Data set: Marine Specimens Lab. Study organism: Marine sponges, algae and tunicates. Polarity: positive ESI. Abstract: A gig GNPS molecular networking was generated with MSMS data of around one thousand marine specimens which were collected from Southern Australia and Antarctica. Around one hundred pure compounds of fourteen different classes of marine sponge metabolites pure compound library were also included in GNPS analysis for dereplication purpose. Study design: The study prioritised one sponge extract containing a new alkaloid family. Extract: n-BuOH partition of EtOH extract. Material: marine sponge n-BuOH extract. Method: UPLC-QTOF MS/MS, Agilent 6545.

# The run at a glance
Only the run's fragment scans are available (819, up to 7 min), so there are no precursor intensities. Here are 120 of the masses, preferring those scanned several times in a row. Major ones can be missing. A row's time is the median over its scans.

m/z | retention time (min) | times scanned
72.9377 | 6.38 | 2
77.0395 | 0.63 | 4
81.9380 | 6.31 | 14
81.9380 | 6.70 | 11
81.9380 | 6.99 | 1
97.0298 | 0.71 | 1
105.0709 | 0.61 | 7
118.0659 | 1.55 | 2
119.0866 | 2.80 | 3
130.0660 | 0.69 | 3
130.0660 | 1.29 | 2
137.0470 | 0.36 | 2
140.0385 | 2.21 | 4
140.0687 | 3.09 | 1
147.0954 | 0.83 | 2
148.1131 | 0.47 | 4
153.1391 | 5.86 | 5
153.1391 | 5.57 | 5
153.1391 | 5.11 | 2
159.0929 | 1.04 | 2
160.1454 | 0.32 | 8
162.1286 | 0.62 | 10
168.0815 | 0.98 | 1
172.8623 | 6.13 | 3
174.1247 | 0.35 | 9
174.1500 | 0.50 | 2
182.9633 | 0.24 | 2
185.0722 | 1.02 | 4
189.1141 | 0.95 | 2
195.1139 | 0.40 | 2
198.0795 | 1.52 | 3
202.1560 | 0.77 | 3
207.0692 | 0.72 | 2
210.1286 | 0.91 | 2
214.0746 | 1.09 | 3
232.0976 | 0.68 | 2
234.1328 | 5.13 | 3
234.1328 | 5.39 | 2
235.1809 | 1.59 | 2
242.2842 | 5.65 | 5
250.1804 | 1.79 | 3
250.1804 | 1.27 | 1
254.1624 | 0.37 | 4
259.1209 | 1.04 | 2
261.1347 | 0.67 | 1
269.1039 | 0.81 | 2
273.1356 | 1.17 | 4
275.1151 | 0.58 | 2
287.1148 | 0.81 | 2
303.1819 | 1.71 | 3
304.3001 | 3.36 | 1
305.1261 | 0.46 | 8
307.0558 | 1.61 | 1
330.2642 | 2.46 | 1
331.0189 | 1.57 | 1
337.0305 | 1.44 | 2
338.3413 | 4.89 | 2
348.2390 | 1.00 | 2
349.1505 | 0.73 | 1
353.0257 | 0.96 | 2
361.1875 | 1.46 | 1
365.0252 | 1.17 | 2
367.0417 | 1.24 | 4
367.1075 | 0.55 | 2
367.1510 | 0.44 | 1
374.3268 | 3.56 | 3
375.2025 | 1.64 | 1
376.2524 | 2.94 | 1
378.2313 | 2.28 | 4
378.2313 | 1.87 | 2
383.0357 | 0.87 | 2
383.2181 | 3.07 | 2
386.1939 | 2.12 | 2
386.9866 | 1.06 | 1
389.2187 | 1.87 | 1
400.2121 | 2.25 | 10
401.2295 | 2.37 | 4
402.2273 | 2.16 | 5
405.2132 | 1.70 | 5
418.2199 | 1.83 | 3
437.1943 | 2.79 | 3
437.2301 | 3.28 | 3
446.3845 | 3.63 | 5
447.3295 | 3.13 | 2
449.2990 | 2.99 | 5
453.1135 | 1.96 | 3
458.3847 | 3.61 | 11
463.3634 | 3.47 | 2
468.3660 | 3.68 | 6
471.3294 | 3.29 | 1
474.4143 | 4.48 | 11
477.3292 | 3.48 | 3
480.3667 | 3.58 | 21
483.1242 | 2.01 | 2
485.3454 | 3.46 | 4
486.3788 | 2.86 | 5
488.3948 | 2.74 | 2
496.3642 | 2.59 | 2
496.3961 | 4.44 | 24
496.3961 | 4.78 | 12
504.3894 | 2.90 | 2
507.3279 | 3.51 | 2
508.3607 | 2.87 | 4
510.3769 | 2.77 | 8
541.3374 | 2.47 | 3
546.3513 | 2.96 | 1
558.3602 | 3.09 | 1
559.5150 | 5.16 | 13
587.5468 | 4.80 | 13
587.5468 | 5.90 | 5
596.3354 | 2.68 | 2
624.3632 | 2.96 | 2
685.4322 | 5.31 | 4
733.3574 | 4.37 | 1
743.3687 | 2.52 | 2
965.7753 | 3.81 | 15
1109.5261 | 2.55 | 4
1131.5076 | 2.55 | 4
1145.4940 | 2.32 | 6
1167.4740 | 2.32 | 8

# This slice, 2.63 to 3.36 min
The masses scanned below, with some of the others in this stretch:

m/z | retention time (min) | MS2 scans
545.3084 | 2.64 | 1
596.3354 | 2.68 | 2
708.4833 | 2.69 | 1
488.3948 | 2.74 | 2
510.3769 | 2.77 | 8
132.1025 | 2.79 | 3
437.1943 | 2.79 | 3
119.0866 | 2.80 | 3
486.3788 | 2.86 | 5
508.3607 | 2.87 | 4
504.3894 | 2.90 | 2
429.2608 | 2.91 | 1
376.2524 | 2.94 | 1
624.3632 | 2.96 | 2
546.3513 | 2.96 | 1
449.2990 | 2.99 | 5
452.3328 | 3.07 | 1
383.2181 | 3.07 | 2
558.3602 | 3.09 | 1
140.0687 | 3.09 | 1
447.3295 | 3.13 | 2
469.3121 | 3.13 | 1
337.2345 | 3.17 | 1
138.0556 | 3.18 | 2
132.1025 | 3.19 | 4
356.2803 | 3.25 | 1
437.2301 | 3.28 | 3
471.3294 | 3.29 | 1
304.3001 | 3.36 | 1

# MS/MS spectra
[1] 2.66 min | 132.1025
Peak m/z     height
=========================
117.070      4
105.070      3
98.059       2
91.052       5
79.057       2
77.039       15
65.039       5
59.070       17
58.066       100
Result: Likely formula C6H13NO2 ([M+H]+, ion C6H14NO2+). This scan alone may not settle the call.
Peak assignments: 58.066 C3H8N+; 65.039 C5H5+

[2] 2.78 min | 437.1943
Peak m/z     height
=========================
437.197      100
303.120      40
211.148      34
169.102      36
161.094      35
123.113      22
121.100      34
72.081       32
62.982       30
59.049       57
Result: Tentatively Eplerenone, COC(=O)C1CC2=CC(=O)CCC2(C)C23OC2CC2(C)C(CCC24CCC(=O)O4)C13 (C24H30O6, [M+Na]+). This scan alone may not settle the call.
Peak assignments: 59.049 C3H7O+; 161.094 C9H14NaO+; 169.102 C13H13+; 211.148 C16H19+; 437.197 C24H30NaO6+ (precursor)
Structure candidates for C24H30O6 [M+Na]+, most likely first: Eplerenone, COC(=O)C1CC2=CC(=O)CCC2(C)C23OC2CC2(C)C(CCC24CCC(=O)O4)C13 52%; other 48%

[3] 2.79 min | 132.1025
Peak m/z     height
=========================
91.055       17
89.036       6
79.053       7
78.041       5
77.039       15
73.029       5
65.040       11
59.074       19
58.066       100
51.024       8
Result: Likely formula C6H13NO2 ([M+H]+, ion C6H14NO2+).
Peak assignments: 51.024 C4H3+; 58.066 C3H8N+; 65.040 C5H5+; 73.029 C3H5O2+; 79.053 C6H7+
Structure candidates, most likely first: Alanine betaine, CC(C(=O)[O-])[N+](C)(C)C as [M+H]+ 32%; (2-methoxy-2-oxoethyl)-trimethylazanium, COC(=O)C[N+](C)(C)C as [M]+ 7%; Beta-alanine betaine, C[N+](C)(C)CCC(=O)[O-] as [M+H]+ 4%; (3-hydroxy-2-oxopropyl)-trimethylazanium, C[N+](C)(C)CC(=O)CO as [M]+ 4%; other 53%

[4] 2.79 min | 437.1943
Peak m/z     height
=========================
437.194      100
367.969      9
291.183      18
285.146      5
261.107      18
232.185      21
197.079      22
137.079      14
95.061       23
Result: Tentative composition C24H30NaO6+. This scan alone may not settle the call.

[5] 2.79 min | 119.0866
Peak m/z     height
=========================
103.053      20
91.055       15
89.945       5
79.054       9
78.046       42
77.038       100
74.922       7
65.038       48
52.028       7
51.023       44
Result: Mass differences fit C2H4 to 91.055. Fragments with one fitting formula: 91.055 C7H7+, 79.054 C6H7+. Possible markers: 91.055 (benzyl or tropylium).

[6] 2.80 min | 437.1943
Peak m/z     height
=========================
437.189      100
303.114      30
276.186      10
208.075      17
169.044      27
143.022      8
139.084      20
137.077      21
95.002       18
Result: Tentative composition C24H30NaO6+. This scan alone may not settle the call.

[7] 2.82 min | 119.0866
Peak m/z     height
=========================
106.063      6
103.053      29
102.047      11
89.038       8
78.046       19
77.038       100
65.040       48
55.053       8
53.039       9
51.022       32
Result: Fragments with one fitting formula: 65.040 C5H5+, 53.039 C4H5+.

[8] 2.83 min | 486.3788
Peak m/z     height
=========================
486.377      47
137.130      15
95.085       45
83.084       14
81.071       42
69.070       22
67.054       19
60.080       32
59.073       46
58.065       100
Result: Tentative composition C27H52NO6+. This scan alone may not settle the call.
Peak assignments: 58.065 C3H8N+; 60.080 C3H10N+; 67.054 C5H7+; 69.070 C5H9+; 81.071 C6H9+; 83.084 C6H11+; 95.085 C7H11+; 486.377 C27H52NO6+ (precursor)

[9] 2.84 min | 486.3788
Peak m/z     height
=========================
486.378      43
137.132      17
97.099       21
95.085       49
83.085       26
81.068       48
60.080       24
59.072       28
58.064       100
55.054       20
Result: Tentative composition C27H52NO6+. This scan alone may not settle the call.
Peak assignments: 55.054 C4H7+; 58.064 C3H8N+; 60.080 C3H10N+; 81.068 C6H9+; 83.085 C6H11+; 95.085 C7H11+; 137.132 C10H17+; 486.378 C27H52NO6+ (precursor)

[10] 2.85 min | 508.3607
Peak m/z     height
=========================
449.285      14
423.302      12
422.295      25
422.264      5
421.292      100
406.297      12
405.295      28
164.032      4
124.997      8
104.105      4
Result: Tentative composition C27H51NNaO6+. Another ion of the same compound would help confirm this.
Peak assignments: 164.032 C6H7NNaO3+; 405.295 C23H42NaO4+; 449.285 C24H42NaO6+

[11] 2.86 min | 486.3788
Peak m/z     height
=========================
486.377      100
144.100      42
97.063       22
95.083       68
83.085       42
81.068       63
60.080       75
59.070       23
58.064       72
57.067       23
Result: Tentative composition C27H52NO6+. This scan alone may not settle the call.

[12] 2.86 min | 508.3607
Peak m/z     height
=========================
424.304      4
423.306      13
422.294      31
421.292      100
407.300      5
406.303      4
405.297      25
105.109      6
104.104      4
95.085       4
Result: Tentative composition C27H51NNaO6+. Another ion of the same compound would help confirm this.
Peak assignments: 95.085 C7H11+

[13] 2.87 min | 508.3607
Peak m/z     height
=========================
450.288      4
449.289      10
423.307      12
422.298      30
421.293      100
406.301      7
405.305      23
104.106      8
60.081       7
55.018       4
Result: Tentative composition C27H51NNaO6+.
Peak assignments: 60.081 C3H10N+; 104.106 C5H14NO+; 449.289 C24H42NaO6+

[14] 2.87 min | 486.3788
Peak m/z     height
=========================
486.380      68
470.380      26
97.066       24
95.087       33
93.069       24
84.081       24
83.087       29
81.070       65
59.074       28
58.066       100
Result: Tentative composition C27H52NO6+. This scan alone may not settle the call.
Peak assignments: 58.066 C3H8N+; 81.070 C6H9+; 83.087 C6H11+; 84.081 C5H10N+; 93.069 C7H9+; 486.380 C27H52NO6+ (precursor)

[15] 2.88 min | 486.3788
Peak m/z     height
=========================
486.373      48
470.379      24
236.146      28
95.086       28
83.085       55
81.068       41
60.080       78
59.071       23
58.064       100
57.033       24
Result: Tentative composition C27H52NO6+.
Peak assignments: 57.033 C3H5O+; 58.064 C3H8N+; 60.080 C3H10N+; 83.085 C6H11+; 95.086 C7H11+; 486.373 C27H52NO6+ (precursor)

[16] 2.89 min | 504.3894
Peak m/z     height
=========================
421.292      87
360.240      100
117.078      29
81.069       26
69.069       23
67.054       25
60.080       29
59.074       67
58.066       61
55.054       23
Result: Tentative composition C27H54NO7+. Another ion of the same compound would help confirm this.
Peak assignments: 55.054 C4H7+; 58.066 C3H8N+; 60.080 C3H10N+; 67.054 C5H7+; 69.069 C5H9+; 81.069 C6H9+; 360.240 C18H34NO6+

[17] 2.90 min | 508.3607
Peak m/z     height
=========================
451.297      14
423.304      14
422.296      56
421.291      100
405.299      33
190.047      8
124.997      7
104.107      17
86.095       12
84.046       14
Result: Tentative composition C27H51NNaO6+. Another ion of the same compound would help confirm this.
Peak assignments: 84.046 C4H6NO+; 86.095 C5H12N+; 104.107 C5H14NO+; 423.304 C23H44NaO5+

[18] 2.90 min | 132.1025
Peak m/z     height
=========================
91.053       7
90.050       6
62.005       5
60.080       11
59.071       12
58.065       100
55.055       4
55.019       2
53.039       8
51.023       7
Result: The ion is C6H14NO2+.
Peak assignments: 51.023 C4H3+; 53.039 C4H5+; 58.065 C3H8N+; 60.080 C3H10N+
Structure candidates, most likely first: Alanine betaine, CC(C(=O)[O-])[N+](C)(C)C as [M+H]+ 14%; (2-methoxy-2-oxoethyl)-trimethylazanium, COC(=O)C[N+](C)(C)C as [M]+ 6%; Beta-alanine betaine, C[N+](C)(C)CCC(=O)[O-] as [M+H]+ 5%; (3-hydroxy-2-oxopropyl)-trimethylazanium, C[N+](C)(C)CC(=O)CO as [M]+ 3%; other 72%

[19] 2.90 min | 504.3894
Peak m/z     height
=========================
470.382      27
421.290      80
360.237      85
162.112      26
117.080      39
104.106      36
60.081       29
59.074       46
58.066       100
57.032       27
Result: Tentative composition C27H54NO7+. Another ion of the same compound would help confirm this.
Peak assignments: 57.032 C3H5O+; 58.066 C3H8N+; 60.081 C3H10N+; 104.106 C5H14NO+; 162.112 C7H16NO3+; 360.237 C18H34NO6+

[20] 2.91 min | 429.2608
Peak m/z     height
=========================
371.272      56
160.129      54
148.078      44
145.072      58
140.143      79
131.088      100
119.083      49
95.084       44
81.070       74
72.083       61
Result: Fragments with one fitting formula: 140.143 C9H18N+.

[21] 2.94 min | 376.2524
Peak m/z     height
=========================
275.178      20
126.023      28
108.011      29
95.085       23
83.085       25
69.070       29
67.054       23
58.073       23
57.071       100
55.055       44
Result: Tentatively the lipid FA 17:1 amide of taurine (C19H37NO4S, [M+H]+). This scan alone may not settle the call.
Peak assignments: 55.055 C4H7+; 57.071 C4H9+; 67.054 C5H7+; 69.070 C5H9+; 83.085 C6H11+; 95.085 C7H11+; 108.011 C2H6NO2S+

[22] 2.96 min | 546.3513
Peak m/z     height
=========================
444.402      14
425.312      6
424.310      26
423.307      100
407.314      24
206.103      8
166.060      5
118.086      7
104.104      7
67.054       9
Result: Fragments with one fitting formula: 118.086 C5H12NO2+. Tentative formulas, best first: C26H54NNaO7P+, score 0.43; C30H48N3O6+, score 0.16.

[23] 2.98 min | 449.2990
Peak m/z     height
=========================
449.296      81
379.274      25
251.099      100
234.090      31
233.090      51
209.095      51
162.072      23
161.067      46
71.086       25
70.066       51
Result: Fragments with one fitting formula: 71.086 C5H11+, 70.066 C4H8N+. Possible markers: 70.066 (proline immonium).

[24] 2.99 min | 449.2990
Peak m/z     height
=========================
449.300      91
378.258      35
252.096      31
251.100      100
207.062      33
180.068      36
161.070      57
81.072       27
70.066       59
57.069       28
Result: Fragments with one fitting formula: 70.066 C4H8N+, 57.069 C4H9+. Possible markers: 70.066 (proline immonium).

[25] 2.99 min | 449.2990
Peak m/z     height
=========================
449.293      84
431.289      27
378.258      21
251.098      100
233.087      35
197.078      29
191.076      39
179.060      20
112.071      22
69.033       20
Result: Mass differences fit H2O to 431.289.

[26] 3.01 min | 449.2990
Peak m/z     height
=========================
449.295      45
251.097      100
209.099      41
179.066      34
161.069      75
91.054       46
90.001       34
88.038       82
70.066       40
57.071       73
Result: Fragments with one fitting formula: 88.038 C3H6NO2+, 70.066 C4H8N+, 57.071 C4H9+. Possible markers: 70.066 (proline immonium).

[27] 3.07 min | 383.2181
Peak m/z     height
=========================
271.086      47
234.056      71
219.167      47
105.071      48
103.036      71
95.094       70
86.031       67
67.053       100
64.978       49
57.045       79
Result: Fragments with one fitting formula: 105.071 C8H9+, 57.045 C2H5N2+.

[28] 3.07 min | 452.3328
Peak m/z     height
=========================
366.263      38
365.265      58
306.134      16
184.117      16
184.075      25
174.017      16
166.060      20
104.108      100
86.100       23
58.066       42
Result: Fragments with one fitting formula: 104.108 C5H14NO+, 58.066 C3H8N+. Possible markers: 104.108 (choline).

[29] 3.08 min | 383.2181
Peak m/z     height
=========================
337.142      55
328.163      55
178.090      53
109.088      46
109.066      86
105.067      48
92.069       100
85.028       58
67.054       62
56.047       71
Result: Fragments with one fitting formula: 92.069 C3H10NO2+.

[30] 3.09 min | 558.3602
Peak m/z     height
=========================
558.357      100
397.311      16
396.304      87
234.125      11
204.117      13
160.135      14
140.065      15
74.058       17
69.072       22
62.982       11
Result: No confident match or formula.

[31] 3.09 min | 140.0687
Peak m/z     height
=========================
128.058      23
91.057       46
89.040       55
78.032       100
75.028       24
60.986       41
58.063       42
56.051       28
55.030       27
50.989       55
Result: Tentative composition C7H10NO2+. This scan alone may not settle the call. Some main peaks are unassigned, so the spectrum may be mixed.

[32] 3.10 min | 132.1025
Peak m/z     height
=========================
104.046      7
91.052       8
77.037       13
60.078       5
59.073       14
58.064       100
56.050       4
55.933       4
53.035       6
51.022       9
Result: The ion is C6H14NO2+. This scan alone may not settle the call.
Peak assignments: 51.022 C4H3+; 58.064 C3H8N+
Structure candidates, most likely first: Alanine betaine, CC(C(=O)[O-])[N+](C)(C)C as [M+H]+ 26%; (2-methoxy-2-oxoethyl)-trimethylazanium, COC(=O)C[N+](C)(C)C as [M]+ 5%; Beta-alanine betaine, C[N+](C)(C)CCC(=O)[O-] as [M+H]+ 4%; (3-hydroxy-2-oxopropyl)-trimethylazanium, C[N+](C)(C)CC(=O)CO as [M]+ 3%; other 62%

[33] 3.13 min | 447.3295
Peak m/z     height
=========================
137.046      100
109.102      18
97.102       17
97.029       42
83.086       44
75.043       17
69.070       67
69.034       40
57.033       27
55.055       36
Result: Fragments with one fitting formula: 109.102 C8H13+, 97.102 C7H13+, 83.086 C6H11+, 75.043 C3H7O2+, 69.070 C5H9+, 57.033 C3H5O+, 55.055 C4H7+.

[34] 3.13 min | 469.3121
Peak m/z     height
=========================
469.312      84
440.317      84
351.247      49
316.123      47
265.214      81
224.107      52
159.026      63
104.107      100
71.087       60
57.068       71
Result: Fragments with one fitting formula: 104.107 C5H14NO+, 71.087 C5H11+. Possible markers: 104.107 (choline).

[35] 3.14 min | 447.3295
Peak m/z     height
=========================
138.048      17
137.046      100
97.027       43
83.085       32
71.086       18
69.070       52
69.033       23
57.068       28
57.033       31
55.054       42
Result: Fragments with one fitting formula: 83.085 C6H11+, 71.086 C5H11+, 69.070 C5H9+, 57.033 C3H5O+, 55.054 C4H7+.

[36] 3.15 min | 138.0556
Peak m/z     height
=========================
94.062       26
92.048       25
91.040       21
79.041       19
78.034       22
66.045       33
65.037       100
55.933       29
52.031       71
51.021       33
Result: The ion is C7H8NO2+. This scan alone may not settle the call. Some main peaks are unassigned, so the spectrum may be mixed.

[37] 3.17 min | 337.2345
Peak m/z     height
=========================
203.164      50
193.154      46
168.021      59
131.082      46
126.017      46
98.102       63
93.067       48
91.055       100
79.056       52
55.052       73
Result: Fragments with one fitting formula: 79.056 C6H7+.

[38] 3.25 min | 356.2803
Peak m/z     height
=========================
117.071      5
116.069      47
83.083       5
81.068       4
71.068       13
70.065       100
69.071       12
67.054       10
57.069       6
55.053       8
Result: Likely formula C20H37NO4 ([M+H]+, ion C20H38NO4+).
Peak assignments: 55.053 C4H7+; 57.069 C4H9+; 67.054 C5H7+; 69.071 C5H9+; 70.065 C4H8N+; 116.069 C5H10NO2+

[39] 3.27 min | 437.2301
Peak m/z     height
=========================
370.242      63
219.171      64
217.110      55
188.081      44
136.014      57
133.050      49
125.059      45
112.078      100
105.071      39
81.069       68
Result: Fragments with one fitting formula: 105.071 C8H9+.

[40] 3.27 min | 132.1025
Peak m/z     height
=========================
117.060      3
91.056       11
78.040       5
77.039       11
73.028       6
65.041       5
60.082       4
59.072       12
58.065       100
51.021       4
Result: Likely formula C6H13NO2 ([M+H]+, ion C6H14NO2+). This scan alone may not settle the call.
Peak assignments: 58.065 C3H8N+; 73.028 C3H5O2+

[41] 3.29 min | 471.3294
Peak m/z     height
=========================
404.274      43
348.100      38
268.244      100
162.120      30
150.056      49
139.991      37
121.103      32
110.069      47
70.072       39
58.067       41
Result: No confident match or formula.

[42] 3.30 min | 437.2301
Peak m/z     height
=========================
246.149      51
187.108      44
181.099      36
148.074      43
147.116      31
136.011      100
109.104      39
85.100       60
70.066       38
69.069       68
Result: Fragments with one fitting formula: 85.100 C6H13+, 70.066 C4H8N+, 69.069 C5H9+. Possible markers: 70.066 (proline immonium).

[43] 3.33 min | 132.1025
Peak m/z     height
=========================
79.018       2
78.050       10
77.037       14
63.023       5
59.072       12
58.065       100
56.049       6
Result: Likely formula C6H13NO2 ([M+H]+, ion C6H14NO2+).
Peak assignments: 56.049 C3H6N+; 58.065 C3H8N+; 63.023 C5H3+

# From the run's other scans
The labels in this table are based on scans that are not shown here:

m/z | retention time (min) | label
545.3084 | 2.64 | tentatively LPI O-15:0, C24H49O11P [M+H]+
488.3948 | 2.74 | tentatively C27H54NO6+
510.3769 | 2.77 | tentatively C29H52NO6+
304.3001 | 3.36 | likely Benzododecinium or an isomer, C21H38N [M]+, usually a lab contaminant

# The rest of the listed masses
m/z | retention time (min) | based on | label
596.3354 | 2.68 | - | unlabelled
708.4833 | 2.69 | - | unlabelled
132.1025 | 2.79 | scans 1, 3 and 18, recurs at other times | probably C6H13NO2 [M+H]+ (perhaps background, or a peak's tail)
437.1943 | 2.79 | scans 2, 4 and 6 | tentatively Eplerenone, C24H30O6 [M+Na]+
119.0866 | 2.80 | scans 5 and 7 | unlabelled
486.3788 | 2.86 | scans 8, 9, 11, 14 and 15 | tentatively C27H52NO6+
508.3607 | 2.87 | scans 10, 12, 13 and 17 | tentatively C27H51NNaO6+
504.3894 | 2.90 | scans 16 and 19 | tentatively C27H54NO7+
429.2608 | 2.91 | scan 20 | unlabelled
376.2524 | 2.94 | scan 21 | tentatively FA 17:1 amide of taurine, C19H37NO4S [M+H]+
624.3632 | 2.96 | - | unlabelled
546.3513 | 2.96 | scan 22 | unlabelled
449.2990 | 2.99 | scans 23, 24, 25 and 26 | unlabelled
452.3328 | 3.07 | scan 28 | unlabelled
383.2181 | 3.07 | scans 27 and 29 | unlabelled
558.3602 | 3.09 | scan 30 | unlabelled
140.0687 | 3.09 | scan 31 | tentatively C7H10NO2+ (the spectrum may be mixed)
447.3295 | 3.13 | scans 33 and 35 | unlabelled
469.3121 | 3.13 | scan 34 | unlabelled
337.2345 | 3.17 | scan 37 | unlabelled
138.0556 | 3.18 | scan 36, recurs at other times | probably C7H8NO2+ (the spectrum may be mixed) (perhaps background, or a peak's tail)
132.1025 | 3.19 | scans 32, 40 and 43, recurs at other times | probably C6H13NO2 [M+H]+ (perhaps background, or a peak's tail)
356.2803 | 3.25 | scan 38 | probably C20H37NO4 [M+H]+
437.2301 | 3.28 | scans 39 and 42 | unlabelled
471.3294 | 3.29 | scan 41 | unlabelled